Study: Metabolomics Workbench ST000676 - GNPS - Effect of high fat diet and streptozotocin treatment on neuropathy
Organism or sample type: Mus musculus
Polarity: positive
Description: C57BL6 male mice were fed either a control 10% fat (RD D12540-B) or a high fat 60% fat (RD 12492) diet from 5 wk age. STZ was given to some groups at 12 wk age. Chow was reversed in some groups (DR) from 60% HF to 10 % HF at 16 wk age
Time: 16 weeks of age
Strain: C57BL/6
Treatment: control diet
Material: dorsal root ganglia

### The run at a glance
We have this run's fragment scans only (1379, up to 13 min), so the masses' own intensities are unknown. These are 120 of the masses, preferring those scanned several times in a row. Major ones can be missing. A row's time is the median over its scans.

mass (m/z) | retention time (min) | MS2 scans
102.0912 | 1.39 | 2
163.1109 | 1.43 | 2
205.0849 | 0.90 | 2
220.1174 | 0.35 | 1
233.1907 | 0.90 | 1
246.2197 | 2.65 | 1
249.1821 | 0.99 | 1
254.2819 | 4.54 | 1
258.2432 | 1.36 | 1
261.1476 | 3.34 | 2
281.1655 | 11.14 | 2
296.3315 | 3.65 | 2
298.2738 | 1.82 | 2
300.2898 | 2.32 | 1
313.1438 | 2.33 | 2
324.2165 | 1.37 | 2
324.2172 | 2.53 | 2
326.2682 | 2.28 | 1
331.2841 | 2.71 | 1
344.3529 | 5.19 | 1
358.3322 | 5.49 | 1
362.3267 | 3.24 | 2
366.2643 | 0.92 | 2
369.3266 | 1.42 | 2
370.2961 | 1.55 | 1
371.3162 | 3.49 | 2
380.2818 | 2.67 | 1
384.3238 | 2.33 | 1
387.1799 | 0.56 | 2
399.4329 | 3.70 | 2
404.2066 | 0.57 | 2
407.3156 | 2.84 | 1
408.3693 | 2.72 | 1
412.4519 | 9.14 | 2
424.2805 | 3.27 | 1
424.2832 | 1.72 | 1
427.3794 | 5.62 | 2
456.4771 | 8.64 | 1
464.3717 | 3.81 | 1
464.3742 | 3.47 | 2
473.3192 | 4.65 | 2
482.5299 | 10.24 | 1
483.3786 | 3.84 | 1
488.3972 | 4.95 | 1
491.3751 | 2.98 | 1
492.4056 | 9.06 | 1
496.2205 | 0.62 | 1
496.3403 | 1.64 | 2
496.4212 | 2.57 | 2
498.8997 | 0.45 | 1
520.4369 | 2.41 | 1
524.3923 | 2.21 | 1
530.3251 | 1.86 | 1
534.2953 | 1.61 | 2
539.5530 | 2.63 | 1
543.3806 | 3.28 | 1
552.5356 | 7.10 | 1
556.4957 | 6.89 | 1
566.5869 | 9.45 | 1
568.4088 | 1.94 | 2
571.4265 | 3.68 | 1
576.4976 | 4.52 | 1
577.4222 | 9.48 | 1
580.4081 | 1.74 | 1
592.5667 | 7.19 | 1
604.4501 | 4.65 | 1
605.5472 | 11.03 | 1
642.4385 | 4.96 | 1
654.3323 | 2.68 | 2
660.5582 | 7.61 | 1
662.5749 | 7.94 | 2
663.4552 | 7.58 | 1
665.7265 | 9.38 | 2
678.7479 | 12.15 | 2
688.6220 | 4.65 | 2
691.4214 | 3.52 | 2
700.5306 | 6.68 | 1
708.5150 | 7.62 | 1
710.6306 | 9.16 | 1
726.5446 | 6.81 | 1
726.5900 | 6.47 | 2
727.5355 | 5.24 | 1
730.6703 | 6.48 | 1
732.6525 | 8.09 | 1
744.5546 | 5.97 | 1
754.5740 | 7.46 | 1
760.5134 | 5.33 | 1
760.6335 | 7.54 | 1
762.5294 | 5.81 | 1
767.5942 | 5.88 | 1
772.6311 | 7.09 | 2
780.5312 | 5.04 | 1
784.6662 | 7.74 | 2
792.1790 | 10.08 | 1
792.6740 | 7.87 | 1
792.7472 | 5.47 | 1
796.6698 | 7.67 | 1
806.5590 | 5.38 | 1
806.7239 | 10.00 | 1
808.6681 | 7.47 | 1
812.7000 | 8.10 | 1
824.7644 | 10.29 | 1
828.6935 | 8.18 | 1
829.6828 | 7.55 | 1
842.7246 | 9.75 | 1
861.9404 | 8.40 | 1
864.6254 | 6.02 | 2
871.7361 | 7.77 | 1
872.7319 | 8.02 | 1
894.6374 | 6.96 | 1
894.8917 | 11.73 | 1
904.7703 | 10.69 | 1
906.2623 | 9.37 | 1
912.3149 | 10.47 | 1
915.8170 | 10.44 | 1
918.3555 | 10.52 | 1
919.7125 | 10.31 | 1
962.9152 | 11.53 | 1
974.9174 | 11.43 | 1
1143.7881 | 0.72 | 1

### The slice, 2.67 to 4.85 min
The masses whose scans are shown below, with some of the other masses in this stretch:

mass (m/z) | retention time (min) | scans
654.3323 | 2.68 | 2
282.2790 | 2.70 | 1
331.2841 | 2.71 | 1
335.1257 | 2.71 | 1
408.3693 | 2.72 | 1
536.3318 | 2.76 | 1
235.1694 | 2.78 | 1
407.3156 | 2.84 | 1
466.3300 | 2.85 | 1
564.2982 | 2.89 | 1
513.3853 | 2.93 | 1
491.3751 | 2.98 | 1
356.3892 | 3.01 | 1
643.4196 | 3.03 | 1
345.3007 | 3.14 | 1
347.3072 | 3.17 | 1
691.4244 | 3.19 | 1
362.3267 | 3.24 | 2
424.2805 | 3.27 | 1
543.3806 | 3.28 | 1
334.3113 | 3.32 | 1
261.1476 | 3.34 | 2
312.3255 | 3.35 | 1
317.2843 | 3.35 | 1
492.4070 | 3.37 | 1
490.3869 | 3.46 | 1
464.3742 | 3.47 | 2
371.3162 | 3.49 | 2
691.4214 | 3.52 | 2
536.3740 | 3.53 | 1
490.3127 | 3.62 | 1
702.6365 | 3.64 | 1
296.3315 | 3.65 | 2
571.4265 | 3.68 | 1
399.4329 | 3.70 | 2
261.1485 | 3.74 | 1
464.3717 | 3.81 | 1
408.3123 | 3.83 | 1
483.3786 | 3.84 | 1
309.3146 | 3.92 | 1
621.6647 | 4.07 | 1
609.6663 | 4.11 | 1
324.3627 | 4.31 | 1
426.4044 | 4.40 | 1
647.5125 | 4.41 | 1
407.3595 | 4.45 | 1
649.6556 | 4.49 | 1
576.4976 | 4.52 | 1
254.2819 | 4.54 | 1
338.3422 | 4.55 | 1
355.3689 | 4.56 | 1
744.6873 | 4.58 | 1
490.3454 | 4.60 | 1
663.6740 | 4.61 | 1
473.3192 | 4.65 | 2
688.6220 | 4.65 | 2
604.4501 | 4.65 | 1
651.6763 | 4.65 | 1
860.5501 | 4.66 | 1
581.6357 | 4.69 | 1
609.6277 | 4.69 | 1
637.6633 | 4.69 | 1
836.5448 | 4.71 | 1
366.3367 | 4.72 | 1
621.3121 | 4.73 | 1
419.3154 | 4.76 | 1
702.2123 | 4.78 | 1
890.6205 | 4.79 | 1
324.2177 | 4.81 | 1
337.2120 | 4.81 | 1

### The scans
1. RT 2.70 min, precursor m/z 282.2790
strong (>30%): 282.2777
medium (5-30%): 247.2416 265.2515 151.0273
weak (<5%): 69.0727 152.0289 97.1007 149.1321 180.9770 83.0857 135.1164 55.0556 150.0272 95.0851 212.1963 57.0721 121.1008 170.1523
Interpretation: Likely the lipid FA 18:1 amide (C18H35NO, [M+H]+). Confidence 0.76.
Assigned peaks:
  282.2777 C18H36NO+ (precursor)
  265.2515 C18H33O+ (NH3 lost)
  247.2416 C18H31+ (H2O + NH3 lost)
  149.1321 C11H17+
  135.1164 C10H15+
  121.1008 C9H13+
  97.1007 C7H13+
  95.0851 C7H11+
  83.0857 C6H11+

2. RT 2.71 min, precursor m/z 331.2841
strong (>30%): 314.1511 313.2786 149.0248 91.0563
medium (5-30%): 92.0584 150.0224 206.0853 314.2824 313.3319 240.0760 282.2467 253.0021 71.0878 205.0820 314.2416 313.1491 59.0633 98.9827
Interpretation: Best ion formula, uncertain: C19H39O4+. This scan alone may not settle the call. Some main peaks are unassigned, so the spectrum may be mixed.

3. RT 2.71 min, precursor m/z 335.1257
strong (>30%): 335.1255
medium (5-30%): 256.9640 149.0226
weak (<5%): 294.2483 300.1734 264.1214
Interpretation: Best ion formula, uncertain: C19H20NaO4+. This scan alone may not settle the call.

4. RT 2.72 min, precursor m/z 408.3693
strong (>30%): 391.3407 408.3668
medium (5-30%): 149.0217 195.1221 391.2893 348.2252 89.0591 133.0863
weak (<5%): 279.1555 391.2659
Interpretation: Ion C22H50NO5+, likely [M+NH4]+ of C22H46O5; structure open. Confidence 0.90. Class: Organooxygen compounds. This scan alone may not settle the call.
Ranked candidates for C22H46O5 [M+NH4]+:
  2-[2-[2-(2-tetradecoxyethoxy)ethoxy]ethoxy]ethanol, CCCCCCCCCCCCCCOCCOCCOCCOCCO 0.45
  other 0.55
Assigned peaks:
  408.3668 C22H50NO5+ (precursor)
  391.3407 C22H47O5+ (NH3 lost)
  195.1221 C8H19O5+

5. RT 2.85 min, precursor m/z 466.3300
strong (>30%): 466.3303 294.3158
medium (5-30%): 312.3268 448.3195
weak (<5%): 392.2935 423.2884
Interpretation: Ion C23H49NO6P+, likely [M+H]+ of C23H48NO6P; structure open. Confidence 0.98. Class: Glycerophospholipids.
Assigned peaks:
  466.3303 C23H49NO6P+ (precursor)
  448.3195 C23H47NO5P+ (H2O lost)
  423.2884 C21H44O6P+ (C2H5N lost)
  392.2935 C20H43NO4P+ (C3H6O2 lost)
  312.3268 C20H42NO+
  294.3158 C20H40N+

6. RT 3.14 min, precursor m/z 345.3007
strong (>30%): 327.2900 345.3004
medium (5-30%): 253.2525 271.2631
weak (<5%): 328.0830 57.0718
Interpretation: Composition C20H41O4+; not identified further. Confidence 1.00.
Assigned peaks:
  345.3004 C20H41O4+ (precursor)
  327.2900 C20H39O3+ (H2O lost)
  271.2631 C17H35O2+ (C3H6O2 lost)
  253.2525 C17H33O+ (C3H8O3 lost)

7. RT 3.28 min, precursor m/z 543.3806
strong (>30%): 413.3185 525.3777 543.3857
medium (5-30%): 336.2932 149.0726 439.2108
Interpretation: Best ion formula, uncertain: C29H55N2O5S+. This scan alone may not settle the call. Confidence 0.71.
Ranked candidates for C29H54N2O5S [M+H]+:
  CCCCCCCCC=CCCCCCCCC(=O)SCCNC(=O)CCNC(=O)C(O)C(C)(C)CO (in silico) 0.11
  other 0.89
Assigned peaks:
  543.3857 C29H55N2O5S+ (precursor)
  413.3185 C23H45N2O2S+

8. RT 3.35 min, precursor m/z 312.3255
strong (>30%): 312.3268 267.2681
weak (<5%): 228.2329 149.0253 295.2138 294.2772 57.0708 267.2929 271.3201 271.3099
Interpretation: Ion C20H42NO+, likely [M+H]+ of C20H41NO; structure open. Confidence 0.95.
Assigned peaks:
  312.3268 C20H42NO+ (precursor)
  267.2681 C18H35O+ (C2H7N lost)
  228.2329 C14H30NO+ (C6H12 lost)
  57.0708 C4H9+

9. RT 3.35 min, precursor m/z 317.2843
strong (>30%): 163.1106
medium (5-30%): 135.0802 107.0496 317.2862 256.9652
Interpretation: Best ion formula, uncertain: C22H37O+. Confidence 0.75.
Assigned peaks:
  317.2862 C22H37O+ (precursor)
  163.1106 C11H15O+
  135.0802 C9H11O+
  107.0496 C7H7O+

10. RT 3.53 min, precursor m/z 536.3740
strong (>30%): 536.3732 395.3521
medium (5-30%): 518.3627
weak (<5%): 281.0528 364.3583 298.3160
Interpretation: lysophosphatidylethanolamine; LPE 22:1; C27H54NO7P; [M+H]+.
Assigned peaks:
  536.3732 C27H55NO7P+ (precursor)
  518.3627 C27H53NO6P+ (H2O lost)
  395.3521 C25H47O3+
  364.3583 C24H46NO+

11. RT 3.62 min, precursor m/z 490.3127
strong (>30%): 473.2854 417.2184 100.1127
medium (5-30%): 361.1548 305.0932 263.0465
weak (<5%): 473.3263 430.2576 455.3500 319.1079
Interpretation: Best ion formula, uncertain: C28H45NO4P+.

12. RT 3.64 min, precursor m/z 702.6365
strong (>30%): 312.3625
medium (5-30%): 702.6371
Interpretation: Formula candidates: C45H84NO4+ 0.14. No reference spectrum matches.

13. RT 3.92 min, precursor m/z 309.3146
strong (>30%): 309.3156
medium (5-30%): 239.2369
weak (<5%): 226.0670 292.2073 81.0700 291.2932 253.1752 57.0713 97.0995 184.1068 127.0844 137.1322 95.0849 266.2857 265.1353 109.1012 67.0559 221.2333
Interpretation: Best ion formula, uncertain: C21H41O+. This scan alone may not settle the call.

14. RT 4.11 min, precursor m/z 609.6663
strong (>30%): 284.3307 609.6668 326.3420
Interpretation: Formula candidates: C40H85N2O+ 0.30. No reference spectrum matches.

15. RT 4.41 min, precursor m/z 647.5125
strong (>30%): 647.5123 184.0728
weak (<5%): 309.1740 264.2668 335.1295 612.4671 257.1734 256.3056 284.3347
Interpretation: SM 30:1;O2, C35H71N2O6P, [M+H]+; sphingomyelin by its class-specific fragments.
Assigned peaks:
  647.5123 C35H72N2O6P+ (precursor)
  264.2668 C18H34N+
  184.0728 C5H15NO4P+

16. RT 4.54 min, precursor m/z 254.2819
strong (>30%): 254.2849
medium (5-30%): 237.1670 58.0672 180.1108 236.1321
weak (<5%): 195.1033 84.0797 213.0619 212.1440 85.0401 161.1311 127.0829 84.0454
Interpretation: Small ions: 84.0797 C5H10N+. No confident formula. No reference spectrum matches.

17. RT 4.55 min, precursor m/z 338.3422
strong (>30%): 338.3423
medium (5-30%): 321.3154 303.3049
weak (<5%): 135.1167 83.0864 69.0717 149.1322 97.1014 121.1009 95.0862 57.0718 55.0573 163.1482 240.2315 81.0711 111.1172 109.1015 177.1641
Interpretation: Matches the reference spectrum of FA 22:1 amide: C22H43NO, ion [M+H]+.
Assigned peaks:
  338.3423 C22H44NO+ (precursor)
  321.3154 C22H41O+ (NH3 lost)
  303.3049 C22H39+ (H2O + NH3 lost)
  240.2315 C15H30NO+ (C7H14 lost)
  177.1641 C13H21+
  163.1482 C12H19+
  149.1322 C11H17+
  135.1167 C10H15+
  121.1009 C9H13+
  111.1172 C8H15+
  109.1015 C8H13+
  97.1014 C7H13+
  95.0862 C7H11+
  83.0864 C6H11+

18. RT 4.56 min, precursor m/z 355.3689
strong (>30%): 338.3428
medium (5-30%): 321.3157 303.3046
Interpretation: Comes out with scan 17, and together they fit one molecule, C22H43NO, as [M+H]+ there and [M+NH4]+ here. The ion is then C22H47N2O+.
Assigned peaks:
  338.3428 C22H44NO+ (NH3 lost)

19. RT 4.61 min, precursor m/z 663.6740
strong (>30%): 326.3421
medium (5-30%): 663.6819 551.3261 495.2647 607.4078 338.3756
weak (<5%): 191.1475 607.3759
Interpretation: Formula candidates: C43H87N2O2+ 0.11. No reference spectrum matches.

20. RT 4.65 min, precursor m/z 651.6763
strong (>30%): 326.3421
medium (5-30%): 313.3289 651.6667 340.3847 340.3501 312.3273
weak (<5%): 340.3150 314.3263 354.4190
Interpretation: The ion at 326.3421 would be the monomer if this is a proton-bound dimer. Formula candidates: C42H87N2O2+ 0.16. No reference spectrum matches.

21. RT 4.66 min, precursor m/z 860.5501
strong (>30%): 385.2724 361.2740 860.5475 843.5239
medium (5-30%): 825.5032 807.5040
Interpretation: Best ion formula, uncertain: C48H79NO10P+.
Assigned peaks:
  860.5475 C48H79NO10P+ (precursor)
  825.5032 C48H74O9P+ (H2O + NH3 lost)
  361.2740 C23H37O3+

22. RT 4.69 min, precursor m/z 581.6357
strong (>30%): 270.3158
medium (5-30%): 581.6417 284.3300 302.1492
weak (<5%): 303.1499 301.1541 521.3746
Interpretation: Formula candidates: C38H81N2O+ 0.35. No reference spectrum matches.

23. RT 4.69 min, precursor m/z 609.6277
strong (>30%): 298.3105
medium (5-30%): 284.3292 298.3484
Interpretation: Formula candidates: C39H81N2O2+ 0.15. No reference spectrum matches.

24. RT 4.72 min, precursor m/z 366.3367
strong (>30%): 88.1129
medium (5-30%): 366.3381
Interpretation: Composition C23H44NO2+; not identified further. Confidence 0.99.
Ranked candidates for C23H43NO2 [M+H]+:
  N-pentyl-11-[(2S,3R)-3-pentyloxiran-2-yl]undec-9-enamide, CCCCCNC(=O)CCCCCCCC=CCC1OC1CCCCC 0.25
  other 0.75
Assigned peaks:
  366.3381 C23H44NO2+ (precursor)
  88.1129 C5H14N+

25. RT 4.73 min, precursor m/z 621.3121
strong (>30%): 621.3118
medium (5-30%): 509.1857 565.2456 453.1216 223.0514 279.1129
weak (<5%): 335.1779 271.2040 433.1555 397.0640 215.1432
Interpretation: Ion C33H51O7P2+, likely [M+H]+ of C33H50O7P2; structure open. Confidence 0.94.
Assigned peaks:
  621.3118 C33H51O7P2+ (precursor)
  565.2456 C29H43O7P2+ (C4H8 lost)
  509.1857 C25H35O7P2+
  453.1216 C21H27O7P2+
  433.1555 C19H31O7P2+
  271.2040 C19H27O+
  223.0514 C11H12O3P+
  215.1432 C15H19O+

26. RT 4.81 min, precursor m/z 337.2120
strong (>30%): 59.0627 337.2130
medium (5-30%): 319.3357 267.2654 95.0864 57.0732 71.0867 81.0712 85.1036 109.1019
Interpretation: Small ions: 109.1019 C8H13+, 95.0864 C7H11+. No confident formula. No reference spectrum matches.

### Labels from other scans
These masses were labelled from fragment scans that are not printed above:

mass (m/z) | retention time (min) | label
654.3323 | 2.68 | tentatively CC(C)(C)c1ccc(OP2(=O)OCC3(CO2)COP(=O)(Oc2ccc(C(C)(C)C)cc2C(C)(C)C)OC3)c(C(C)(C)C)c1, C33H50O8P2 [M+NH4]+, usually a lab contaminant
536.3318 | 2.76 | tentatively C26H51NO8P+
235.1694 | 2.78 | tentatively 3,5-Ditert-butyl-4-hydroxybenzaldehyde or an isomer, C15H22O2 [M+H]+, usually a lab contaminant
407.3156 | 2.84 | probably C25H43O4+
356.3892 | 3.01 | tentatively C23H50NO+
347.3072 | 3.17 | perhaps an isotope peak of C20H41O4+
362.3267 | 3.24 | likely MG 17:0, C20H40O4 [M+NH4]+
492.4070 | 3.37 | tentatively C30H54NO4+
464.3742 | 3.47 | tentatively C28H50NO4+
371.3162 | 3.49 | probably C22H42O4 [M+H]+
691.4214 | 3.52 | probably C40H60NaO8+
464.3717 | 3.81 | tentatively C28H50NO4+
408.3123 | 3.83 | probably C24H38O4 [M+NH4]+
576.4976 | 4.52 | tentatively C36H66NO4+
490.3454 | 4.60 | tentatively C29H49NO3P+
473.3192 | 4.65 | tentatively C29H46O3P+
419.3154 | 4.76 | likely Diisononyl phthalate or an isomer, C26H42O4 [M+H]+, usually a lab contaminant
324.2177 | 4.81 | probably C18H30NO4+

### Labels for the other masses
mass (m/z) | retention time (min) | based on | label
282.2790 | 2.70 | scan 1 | likely FA 18:1 amide, C18H35NO [M+H]+, usually a lab contaminant
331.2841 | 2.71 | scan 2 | tentatively C19H39O4+ (the spectrum may be mixed)
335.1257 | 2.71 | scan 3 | tentatively C19H20NaO4+
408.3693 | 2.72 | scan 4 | probably C22H46O5 [M+NH4]+, in a PEG-type series, so probably a contaminant
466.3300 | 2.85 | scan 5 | probably C23H48NO6P [M+H]+
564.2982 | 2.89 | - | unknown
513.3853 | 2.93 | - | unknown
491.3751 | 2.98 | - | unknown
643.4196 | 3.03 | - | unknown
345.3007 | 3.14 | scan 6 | C20H41O4+
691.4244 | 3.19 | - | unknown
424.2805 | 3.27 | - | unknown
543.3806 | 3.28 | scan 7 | tentatively C29H55N2O5S+
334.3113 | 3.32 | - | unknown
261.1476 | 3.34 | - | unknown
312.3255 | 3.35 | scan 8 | probably C20H41NO [M+H]+
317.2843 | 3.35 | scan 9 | tentatively C22H37O+
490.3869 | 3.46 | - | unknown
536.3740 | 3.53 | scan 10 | LPE 22:1, C27H54NO7P [M+H]+
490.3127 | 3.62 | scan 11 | tentatively C28H45NO4P+
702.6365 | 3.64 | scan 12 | unknown
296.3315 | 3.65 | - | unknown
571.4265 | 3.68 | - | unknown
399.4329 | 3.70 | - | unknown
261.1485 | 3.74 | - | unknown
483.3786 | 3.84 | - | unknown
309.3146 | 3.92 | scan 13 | tentatively C21H41O+
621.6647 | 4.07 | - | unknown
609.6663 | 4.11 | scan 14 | unknown
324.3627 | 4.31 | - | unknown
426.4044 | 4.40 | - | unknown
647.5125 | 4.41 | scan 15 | SM 30:1;O2, C35H71N2O6P [M+H]+
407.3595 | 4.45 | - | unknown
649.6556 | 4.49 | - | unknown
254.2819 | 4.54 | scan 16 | unknown
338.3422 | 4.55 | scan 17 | putatively FA 22:1 amide, C22H43NO [M+H]+, usually a lab contaminant
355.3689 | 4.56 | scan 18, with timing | probably [M+NH4]+ of the molecule that gives 338.3422 (putatively FA 22:1 amide), usually a lab contaminant
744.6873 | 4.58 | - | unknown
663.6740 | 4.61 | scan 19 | unknown
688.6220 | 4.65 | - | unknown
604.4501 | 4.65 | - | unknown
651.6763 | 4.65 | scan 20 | unknown
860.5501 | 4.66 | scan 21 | tentatively C48H79NO10P+
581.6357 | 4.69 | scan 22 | unknown
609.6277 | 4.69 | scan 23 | unknown
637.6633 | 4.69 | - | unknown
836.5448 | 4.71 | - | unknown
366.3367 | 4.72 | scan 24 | C23H44NO2+
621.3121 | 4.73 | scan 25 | probably C33H50O7P2 [M+H]+
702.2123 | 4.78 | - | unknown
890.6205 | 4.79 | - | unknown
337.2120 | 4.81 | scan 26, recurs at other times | unknown (perhaps background, or a peak's tail)

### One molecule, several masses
- At 4.55 min, 2 masses probably come from one molecule, putatively FA 22:1 amide (C22H43NO), usually a lab contaminant: 338.3422 [M+H]+ and 355.3689 [M+NH4]+.